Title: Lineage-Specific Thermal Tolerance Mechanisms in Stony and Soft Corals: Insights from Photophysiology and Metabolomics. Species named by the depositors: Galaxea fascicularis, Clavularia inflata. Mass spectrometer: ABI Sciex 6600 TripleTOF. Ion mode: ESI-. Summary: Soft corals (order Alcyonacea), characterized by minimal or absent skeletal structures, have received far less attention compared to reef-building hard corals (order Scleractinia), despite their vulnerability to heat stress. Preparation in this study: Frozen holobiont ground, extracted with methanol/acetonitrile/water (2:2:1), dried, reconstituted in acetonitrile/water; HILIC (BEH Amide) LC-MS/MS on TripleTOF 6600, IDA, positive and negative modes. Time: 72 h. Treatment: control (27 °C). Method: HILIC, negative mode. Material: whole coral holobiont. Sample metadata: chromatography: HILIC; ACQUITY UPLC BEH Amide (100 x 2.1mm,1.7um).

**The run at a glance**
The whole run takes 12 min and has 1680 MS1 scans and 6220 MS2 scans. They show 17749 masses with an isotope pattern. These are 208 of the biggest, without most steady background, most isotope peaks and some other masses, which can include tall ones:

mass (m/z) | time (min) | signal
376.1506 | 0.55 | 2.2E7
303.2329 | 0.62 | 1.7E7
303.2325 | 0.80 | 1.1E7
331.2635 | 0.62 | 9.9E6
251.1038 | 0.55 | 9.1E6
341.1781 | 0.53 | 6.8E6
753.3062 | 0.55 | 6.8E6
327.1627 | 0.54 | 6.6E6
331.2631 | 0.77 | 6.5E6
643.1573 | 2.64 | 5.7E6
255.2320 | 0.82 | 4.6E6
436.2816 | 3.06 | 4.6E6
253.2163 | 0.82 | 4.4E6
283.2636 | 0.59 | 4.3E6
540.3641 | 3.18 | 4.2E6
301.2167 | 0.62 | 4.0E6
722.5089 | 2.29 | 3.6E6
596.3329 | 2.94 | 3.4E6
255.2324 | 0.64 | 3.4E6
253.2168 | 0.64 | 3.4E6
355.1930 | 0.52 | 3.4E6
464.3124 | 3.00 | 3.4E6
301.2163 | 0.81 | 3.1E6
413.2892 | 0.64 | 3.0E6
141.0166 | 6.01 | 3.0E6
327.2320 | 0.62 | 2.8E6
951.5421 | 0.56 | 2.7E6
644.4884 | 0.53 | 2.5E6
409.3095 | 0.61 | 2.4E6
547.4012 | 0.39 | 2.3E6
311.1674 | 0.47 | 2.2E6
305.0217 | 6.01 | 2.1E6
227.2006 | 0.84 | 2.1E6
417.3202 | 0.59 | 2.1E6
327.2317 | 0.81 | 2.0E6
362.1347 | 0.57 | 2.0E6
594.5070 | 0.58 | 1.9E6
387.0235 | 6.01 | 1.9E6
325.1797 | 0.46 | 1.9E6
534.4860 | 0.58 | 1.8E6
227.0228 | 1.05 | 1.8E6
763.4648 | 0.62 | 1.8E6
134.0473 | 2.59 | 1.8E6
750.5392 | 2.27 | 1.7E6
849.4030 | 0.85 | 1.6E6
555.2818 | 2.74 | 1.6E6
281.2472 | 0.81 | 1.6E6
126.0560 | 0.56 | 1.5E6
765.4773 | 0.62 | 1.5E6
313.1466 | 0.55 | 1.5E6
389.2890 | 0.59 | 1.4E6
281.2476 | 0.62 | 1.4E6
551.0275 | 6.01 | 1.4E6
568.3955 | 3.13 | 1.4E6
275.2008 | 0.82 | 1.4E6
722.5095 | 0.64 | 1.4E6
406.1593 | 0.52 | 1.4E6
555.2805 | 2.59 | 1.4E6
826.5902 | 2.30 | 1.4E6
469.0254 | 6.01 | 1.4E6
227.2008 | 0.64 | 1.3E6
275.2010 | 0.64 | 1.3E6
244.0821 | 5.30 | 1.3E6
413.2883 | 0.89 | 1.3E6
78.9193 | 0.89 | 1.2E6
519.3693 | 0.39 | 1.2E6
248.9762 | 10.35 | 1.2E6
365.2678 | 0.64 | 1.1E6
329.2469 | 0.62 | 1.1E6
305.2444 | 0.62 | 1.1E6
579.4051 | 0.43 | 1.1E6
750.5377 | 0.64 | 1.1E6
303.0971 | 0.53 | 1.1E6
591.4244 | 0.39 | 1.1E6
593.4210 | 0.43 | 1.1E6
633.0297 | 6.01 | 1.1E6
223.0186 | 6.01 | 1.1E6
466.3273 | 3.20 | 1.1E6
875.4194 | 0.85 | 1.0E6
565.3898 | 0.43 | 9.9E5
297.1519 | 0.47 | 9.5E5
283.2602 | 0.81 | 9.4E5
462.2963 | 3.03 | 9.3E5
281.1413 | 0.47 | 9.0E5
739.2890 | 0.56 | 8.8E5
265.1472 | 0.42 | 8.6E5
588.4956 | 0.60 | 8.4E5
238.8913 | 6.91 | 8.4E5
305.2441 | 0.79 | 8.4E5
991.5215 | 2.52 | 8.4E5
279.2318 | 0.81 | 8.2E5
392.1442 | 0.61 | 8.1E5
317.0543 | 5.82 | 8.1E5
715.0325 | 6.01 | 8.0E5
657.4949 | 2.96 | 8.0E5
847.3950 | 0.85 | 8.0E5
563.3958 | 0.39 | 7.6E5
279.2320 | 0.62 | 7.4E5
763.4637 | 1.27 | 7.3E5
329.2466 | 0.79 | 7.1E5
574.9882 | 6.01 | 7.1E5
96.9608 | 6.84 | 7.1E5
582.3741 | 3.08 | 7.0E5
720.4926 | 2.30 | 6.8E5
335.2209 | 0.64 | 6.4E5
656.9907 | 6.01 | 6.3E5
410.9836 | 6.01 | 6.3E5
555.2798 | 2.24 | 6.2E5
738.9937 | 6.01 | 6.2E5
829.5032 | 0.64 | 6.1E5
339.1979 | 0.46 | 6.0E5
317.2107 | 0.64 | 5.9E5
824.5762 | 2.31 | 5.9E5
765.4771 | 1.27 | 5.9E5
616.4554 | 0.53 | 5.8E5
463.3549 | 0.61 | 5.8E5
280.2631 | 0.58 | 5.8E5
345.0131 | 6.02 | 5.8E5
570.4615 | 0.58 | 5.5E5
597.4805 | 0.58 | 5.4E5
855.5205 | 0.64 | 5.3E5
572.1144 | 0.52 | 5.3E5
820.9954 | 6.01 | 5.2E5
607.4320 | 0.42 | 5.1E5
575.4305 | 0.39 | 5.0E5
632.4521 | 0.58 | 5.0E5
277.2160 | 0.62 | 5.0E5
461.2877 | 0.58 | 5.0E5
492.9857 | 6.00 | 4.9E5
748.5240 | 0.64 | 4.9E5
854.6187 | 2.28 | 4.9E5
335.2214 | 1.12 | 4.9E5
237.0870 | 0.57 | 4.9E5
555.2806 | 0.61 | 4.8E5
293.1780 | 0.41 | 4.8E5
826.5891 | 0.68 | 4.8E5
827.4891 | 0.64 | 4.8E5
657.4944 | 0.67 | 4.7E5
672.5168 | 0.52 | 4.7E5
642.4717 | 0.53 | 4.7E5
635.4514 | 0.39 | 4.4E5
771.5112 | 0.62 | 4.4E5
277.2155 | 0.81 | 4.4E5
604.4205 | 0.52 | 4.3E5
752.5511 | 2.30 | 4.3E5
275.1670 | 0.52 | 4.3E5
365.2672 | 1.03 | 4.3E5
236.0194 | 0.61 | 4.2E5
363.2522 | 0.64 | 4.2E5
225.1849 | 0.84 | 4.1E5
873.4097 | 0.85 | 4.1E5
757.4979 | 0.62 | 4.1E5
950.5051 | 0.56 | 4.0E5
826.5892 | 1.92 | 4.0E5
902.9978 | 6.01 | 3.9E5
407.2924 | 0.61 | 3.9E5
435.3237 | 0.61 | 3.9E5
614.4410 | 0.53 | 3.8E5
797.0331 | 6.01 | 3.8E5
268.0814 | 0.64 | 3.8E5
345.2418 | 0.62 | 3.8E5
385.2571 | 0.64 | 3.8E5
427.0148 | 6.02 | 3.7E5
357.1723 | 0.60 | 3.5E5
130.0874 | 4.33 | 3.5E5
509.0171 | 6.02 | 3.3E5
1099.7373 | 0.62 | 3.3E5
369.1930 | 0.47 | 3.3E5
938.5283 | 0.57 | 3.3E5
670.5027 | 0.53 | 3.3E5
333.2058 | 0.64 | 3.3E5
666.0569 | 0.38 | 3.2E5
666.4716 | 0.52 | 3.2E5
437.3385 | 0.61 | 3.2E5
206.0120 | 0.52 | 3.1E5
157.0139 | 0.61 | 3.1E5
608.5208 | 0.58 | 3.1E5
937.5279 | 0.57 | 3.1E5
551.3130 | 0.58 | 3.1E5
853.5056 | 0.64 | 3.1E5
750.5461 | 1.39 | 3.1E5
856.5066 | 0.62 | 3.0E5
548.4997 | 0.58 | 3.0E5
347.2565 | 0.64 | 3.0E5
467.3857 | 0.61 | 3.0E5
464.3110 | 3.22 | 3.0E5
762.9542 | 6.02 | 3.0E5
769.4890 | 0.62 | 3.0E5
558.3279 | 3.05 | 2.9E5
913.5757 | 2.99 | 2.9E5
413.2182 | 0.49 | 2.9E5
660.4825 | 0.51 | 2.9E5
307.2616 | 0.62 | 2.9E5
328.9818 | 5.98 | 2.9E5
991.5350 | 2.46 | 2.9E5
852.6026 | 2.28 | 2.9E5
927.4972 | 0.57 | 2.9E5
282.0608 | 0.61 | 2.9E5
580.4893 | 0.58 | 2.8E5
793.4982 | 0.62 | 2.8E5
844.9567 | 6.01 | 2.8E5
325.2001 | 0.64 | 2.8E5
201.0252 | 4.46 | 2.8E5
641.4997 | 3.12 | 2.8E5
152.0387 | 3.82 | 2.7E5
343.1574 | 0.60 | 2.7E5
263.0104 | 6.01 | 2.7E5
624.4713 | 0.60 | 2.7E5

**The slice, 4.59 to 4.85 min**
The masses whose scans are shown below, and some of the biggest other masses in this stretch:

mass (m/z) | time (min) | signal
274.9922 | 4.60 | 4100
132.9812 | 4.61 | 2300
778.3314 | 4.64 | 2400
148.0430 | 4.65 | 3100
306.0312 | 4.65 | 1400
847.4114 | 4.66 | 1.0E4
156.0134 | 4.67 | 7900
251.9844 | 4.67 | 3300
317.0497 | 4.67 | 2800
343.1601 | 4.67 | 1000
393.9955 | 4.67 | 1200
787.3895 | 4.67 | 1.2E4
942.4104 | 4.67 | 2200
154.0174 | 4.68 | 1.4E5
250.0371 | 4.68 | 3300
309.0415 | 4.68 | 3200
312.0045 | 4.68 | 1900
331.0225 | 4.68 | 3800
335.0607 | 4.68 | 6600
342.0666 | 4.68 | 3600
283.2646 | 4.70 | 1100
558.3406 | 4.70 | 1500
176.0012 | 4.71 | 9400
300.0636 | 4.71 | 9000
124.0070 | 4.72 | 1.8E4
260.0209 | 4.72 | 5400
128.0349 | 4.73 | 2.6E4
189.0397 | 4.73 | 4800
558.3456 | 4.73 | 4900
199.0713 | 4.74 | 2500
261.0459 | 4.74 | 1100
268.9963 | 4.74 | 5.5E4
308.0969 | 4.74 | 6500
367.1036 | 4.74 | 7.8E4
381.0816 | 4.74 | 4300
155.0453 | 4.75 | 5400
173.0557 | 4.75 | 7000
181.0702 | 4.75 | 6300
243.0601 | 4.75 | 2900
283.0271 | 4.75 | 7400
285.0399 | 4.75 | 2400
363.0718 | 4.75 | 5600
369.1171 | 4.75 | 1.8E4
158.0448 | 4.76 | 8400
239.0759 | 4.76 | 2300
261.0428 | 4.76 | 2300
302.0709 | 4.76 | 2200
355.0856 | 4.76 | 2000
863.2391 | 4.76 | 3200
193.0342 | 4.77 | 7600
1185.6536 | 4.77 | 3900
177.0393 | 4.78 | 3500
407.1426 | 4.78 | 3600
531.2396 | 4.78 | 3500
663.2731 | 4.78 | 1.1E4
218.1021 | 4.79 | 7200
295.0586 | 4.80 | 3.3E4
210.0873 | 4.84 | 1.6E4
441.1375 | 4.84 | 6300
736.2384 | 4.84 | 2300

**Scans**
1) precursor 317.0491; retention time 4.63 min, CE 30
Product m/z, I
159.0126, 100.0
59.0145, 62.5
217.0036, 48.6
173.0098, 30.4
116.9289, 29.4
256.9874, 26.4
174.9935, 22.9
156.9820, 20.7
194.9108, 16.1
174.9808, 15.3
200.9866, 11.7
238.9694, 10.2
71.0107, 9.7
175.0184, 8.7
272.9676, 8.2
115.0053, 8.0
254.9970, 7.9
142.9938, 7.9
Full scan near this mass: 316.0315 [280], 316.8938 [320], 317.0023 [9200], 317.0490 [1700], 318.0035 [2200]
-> Tentative composition C12H13O10-. This ion alone may not settle the call. The spectrum may be mixed.
Peaks: 59.0145 C2H3O2-; 115.0053 C4H3O4-; 173.0098 C6H5O6-

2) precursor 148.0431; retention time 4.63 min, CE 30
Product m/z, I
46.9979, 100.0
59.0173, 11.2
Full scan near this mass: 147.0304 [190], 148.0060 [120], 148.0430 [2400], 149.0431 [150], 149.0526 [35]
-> Ion formula C5H10NO2S-; adduct and structure open. A better scan would help confirm this. Some main peaks are unassigned, so the spectrum may be mixed.

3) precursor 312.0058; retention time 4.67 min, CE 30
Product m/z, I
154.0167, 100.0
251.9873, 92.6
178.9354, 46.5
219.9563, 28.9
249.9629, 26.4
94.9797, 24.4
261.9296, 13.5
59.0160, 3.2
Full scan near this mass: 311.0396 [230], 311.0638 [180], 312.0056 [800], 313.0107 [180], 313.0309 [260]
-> Likely inorganic or metal-containing ion.

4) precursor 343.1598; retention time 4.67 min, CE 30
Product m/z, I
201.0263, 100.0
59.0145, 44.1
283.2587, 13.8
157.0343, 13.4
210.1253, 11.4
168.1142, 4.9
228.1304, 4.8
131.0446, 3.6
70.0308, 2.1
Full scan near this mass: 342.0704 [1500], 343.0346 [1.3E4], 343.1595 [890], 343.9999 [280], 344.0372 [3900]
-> [M-H]- of C14H24N4O6; probably Rhodotorulic acid, CC(=O)N(O)CCCC1N=C(O)C(CCCN(O)C(C)=O)N=C1O or a near isomer. The spectrum may be mixed.
Peaks: 59.0145 C2H3O2-; 168.1142 C8H14N3O-; 201.0263 C5H5N4O5-; 210.1253 C10H16N3O2-
Candidates for C14H24N4O6 [M-H]-, with the chance of each: 21% Rhodotorulic acid, CC(=O)N(O)CCCC1N=C(O)C(CCCN(O)C(C)=O)N=C1O; 79% none of these

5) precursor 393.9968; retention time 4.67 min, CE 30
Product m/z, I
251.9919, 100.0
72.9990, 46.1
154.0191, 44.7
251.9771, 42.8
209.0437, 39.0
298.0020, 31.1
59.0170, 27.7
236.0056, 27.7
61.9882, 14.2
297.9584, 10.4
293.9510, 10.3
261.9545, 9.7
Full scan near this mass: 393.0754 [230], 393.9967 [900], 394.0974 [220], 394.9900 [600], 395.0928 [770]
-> Tentative formulas, best first: C15H9FN3O5S2-, score 0.10.

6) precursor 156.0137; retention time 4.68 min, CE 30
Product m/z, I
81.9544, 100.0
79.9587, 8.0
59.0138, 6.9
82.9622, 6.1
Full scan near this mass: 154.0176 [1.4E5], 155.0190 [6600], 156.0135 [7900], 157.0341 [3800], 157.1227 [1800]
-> Tentative composition C3H8NO4S-. What was isolated is the M+2 isotope of that ion.

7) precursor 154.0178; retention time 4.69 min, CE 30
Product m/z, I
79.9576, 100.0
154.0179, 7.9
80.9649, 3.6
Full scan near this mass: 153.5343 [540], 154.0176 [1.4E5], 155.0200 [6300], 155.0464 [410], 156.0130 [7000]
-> Likely formula C3H9NO4S ([M-H]-, ion C3H8NO4S-).

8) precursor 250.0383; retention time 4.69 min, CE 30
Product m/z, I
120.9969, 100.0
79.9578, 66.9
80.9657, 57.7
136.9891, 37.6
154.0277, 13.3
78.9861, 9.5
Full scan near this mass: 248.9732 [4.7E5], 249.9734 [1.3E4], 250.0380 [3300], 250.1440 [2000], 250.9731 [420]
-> Tentative composition C8H12NO6S-. The spectrum may be mixed.
Peaks: 78.9861 CH3O2S-; 80.9657 HO3S-; 120.9969 C3H5O3S-

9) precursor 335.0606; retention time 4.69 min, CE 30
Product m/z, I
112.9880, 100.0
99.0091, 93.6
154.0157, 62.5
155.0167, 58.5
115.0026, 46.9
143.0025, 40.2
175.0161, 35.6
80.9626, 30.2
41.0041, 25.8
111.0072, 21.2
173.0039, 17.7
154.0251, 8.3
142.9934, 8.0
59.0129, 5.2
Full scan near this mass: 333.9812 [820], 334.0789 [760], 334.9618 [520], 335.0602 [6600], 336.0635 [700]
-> Tentative composition C12H15O11-. A better scan would help confirm this.
Peaks: 41.0041 C2HO-; 59.0129 C2H3O2-; 99.0091 C4H3O3-; 111.0072 C5H3O3-; 112.9880 C4HO4-; 115.0026 C4H3O4-

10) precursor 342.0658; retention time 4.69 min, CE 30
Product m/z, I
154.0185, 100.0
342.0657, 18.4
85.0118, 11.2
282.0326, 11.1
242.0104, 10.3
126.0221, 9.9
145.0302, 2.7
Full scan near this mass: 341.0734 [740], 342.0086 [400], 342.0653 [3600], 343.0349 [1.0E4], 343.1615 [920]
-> Tentative formulas, best first: C14H17ClN3O3S-, score 0.30.

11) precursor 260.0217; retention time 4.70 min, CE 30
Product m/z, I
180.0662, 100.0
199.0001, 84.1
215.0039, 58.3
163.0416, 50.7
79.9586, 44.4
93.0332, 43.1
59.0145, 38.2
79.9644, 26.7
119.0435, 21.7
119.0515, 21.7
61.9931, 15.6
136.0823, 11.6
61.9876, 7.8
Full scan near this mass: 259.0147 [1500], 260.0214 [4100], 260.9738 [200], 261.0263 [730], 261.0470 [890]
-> Likely formula C9H11NO6S ([M-H]-, ion C9H10NO6S-).
Peaks: 59.0145 C2H3O2-; 93.0332 C6H5O-; 119.0515 C8H7O-; 163.0416 C9H7O3- (loss of H3NO3S); 180.0662 C9H10NO3- (loss of SO3); 215.0039 C8H7O5S- (loss of CH3NO)
Candidates for C9H11NO6S [M-H]-, with the chance of each: 32% tyrosine O-sulfate, NC(Cc1ccc(OS(=O)(=O)O)cc1)C(=O)O; 3% 2-amino-3-(2-sulfooxyphenyl)propanoic acid, NC(Cc1ccccc1OS(=O)(=O)O)C(=O)O; 65% none of these

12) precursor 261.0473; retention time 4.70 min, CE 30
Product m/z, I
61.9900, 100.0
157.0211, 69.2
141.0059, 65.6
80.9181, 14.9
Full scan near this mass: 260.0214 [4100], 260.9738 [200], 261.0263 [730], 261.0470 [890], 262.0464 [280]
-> Likely inorganic or metal-containing ion. A better scan would help confirm this. The spectrum may be mixed.

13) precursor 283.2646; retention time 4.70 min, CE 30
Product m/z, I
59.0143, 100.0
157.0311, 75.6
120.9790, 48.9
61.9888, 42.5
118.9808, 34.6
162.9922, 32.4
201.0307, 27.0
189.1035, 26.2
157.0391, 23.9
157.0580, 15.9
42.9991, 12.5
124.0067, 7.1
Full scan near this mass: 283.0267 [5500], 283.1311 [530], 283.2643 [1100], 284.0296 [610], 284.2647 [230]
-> Tentative composition C18H35O2-. A better scan would help confirm this. Some main peaks are unassigned, so the spectrum may be mixed. The spectrum may be mixed.

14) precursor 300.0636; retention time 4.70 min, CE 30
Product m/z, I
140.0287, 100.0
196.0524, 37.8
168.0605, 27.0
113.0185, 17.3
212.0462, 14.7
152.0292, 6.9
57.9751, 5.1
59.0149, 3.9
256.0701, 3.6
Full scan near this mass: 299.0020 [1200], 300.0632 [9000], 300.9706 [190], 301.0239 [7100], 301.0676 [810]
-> Tentative formulas, best first: C11H14N3O5S-, score 0.86. Top candidate: [M-H]- of C11H15N3O5S. Assuming C11H14N3O5S-: peaks explained: 212.0462 C11H6N3O2-, 140.0287 C5H6N3S-, 113.0185 C4H5N2S-, 57.9751 CNS-.

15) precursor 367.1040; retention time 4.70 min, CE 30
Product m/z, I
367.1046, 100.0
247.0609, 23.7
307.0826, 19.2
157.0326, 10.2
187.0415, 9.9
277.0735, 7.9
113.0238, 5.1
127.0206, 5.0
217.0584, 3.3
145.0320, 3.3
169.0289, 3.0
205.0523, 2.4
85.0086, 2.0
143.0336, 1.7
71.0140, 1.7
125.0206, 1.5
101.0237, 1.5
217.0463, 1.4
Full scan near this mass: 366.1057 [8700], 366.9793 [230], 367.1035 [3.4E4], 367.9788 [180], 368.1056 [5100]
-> Precursor loses C2H4O2 to 307.0826, C6H10O5 to 205.0523, C6H12O6 to 187.0415. Small ions: 71.0140 C3H3O2-.

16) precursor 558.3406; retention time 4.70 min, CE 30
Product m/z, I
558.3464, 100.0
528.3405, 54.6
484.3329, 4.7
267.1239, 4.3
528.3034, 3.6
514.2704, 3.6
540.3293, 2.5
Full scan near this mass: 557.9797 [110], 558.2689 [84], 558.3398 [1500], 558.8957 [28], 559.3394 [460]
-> Tentative formulas, best first: C39H44NO2-, score 0.12.

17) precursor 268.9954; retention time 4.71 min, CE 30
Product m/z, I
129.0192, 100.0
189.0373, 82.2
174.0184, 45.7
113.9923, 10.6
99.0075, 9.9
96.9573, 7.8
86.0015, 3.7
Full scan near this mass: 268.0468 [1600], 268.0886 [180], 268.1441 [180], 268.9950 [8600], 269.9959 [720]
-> Likely formula C7H10O9S ([M-H]-, ion C7H9O9S-).
Peaks: 99.0075 C4H3O3-; 129.0192 C5H5O4-
Candidates for C7H10O9S [M-H]-, with the chance of each: 13% COC1=C(OS(=O)(=O)O)C(=O)OC1C(O)CO (in silico); 8% COC1=C(OS(=O)(=O)O)C(C(O)CO)OC1=O (in silico); 79% none of these

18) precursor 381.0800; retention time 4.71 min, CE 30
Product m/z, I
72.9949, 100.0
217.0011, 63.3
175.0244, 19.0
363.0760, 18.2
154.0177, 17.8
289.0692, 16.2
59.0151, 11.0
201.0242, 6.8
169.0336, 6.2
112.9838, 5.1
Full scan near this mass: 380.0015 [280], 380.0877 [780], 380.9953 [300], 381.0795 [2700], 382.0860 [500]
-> Tentative composition C17H17O10-. This ion alone may not settle the call. Some main peaks are unassigned, so the spectrum may be mixed.

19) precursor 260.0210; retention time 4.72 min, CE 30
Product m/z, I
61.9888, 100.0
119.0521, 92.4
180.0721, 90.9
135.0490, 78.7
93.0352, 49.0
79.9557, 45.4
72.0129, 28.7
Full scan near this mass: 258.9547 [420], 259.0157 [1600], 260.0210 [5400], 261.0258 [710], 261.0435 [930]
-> Tentative composition C9H10NO6S-. Some main peaks are unassigned, so the spectrum may be mixed.

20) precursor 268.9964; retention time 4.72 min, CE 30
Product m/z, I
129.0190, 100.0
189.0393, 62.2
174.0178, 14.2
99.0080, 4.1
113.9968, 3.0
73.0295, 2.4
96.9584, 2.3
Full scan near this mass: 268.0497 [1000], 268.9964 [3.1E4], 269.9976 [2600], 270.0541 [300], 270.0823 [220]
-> Likely formula C7H10O9S ([M-H]-, ion C7H9O9S-).
Peaks: 99.0080 C4H3O3-; 129.0190 C5H5O4-; 189.0393 C7H9O6- (loss of SO3)
Candidates for C7H10O9S [M-H]-, with the chance of each: 13% COC1=C(OS(=O)(=O)O)C(=O)OC1C(O)CO (in silico); 8% COC1=C(OS(=O)(=O)O)C(C(O)CO)OC1=O (in silico); 79% none of these

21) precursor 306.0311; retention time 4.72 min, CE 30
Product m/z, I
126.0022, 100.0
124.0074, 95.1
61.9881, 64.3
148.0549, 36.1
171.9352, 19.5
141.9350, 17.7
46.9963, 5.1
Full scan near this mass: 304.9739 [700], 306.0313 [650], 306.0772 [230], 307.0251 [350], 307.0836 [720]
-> Tentative composition C10H12NO8S-. This ion alone may not settle the call.
Peaks: 46.9963 CH3S-; 124.0074 C2H6NO3S-

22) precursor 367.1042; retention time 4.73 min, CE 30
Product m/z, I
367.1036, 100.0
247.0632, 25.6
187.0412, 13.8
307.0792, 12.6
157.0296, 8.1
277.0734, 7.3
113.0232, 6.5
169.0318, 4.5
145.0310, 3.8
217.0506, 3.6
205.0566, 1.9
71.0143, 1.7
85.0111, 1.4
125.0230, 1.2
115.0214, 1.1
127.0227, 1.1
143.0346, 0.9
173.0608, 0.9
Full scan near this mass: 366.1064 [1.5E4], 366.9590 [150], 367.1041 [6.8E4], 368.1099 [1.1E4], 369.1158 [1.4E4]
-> Precursor loses C6H12O6 to 187.0412. Small ions: 71.0143 C3H3O2-.

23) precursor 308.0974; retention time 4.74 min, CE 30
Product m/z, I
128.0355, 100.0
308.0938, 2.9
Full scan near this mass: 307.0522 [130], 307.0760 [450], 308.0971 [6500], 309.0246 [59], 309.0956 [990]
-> Likely formula C11H19NO9 ([M-H]-, ion C11H18NO9-).
Peaks: 128.0355 C5H6NO3-
Candidates for C11H19NO9 [M-H]-, with the chance of each: 41% NC(CCC(=O)OC1OC(CO)C(O)C(O)C1O)C(=O)O; 59% none of these

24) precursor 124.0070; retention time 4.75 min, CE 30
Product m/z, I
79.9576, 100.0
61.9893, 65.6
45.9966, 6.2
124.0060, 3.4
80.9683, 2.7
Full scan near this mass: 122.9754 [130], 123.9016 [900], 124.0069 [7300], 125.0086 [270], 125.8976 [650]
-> Ion formula C2H6NO3S-; adduct and structure open.

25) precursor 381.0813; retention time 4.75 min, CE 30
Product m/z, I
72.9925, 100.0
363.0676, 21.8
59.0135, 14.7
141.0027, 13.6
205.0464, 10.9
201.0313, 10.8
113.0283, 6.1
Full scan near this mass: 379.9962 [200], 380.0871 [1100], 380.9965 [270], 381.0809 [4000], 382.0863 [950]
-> Tentative composition C17H17O10-.
Peaks: 59.0135 C2H3O2-; 72.9925 C2HO3-; 363.0676 C17H15O9- (loss of H2O)

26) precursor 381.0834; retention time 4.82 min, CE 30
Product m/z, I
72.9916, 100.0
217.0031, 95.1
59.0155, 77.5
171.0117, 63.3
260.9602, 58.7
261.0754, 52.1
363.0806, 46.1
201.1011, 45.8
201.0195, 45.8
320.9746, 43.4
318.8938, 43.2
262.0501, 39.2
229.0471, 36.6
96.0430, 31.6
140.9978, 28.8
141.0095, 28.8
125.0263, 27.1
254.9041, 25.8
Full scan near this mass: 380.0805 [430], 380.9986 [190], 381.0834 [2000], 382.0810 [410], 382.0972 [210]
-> Precursor loses C6H12O6 to 201.0195. Small ions: 72.9916 C2HO3-, 59.0155 C2H3O2-.

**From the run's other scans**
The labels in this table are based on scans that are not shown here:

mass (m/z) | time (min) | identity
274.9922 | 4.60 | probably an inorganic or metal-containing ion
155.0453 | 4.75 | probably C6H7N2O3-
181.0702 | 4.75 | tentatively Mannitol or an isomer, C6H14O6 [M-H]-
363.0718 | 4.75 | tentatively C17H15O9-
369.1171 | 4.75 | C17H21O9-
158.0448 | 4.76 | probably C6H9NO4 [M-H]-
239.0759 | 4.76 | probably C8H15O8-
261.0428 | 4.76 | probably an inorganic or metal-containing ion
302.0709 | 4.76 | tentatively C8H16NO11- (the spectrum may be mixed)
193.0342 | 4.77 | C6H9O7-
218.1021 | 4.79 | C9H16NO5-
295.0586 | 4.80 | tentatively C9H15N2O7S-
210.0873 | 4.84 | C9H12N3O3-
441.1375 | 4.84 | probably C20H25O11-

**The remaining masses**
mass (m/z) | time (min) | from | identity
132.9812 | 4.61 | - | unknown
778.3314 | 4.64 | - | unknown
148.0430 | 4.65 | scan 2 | probably C5H10NO2S- (the spectrum may be mixed)
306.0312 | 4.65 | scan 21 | tentatively C10H12NO8S-
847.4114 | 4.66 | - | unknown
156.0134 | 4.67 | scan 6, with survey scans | probably an isotope peak of 154.0174
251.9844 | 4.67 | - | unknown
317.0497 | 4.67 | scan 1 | tentatively C12H13O10- (the spectrum may be mixed)
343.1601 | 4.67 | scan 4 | likely Rhodotorulic acid or an isomer, C14H24N4O6 [M-H]- (the spectrum may be mixed)
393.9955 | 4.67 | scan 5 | unknown
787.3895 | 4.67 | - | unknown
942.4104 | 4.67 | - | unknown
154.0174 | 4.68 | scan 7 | probably C3H9NO4S [M-H]-
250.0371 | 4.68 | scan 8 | tentatively C8H12NO6S- (the spectrum may be mixed)
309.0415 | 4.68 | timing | probably [2M-H]- of the molecule that gives 154.0174 (C3H9NO4S)
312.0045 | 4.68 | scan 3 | probably an inorganic or metal-containing ion
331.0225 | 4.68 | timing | probably [2M+Na-2H]- of the molecule that gives 154.0174 (C3H9NO4S)
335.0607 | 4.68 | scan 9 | tentatively C12H15O11-
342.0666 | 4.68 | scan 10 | unknown
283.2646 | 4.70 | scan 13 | tentatively C18H35O2- (the spectrum may be mixed)
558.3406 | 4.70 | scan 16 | unknown
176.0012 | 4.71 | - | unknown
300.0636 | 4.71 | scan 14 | unknown
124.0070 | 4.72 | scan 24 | C2H6NO3S-
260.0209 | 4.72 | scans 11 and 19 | probably C9H11NO6S [M-H]-
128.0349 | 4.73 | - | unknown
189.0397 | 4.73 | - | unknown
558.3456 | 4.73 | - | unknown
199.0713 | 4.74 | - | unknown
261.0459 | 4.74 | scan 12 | probably an inorganic or metal-containing ion
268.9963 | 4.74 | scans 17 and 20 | probably C7H10O9S [M-H]-
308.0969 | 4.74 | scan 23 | probably C11H19NO9 [M-H]-
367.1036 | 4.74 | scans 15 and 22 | unknown
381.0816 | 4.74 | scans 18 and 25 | tentatively C17H17O10- (the spectrum may be mixed)
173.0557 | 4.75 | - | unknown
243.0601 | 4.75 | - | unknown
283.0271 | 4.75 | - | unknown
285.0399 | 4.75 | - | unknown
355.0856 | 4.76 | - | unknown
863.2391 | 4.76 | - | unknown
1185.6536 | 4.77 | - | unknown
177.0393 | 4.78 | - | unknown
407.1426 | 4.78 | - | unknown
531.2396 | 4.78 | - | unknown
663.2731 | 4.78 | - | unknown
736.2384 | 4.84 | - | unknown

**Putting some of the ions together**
- At 4.68 min, 3 masses probably come from one molecule, C3H9NO4S: 154.0174 [M-H]-, 309.0415 [2M-H]- and 331.0225 [2M+Na-2H]-.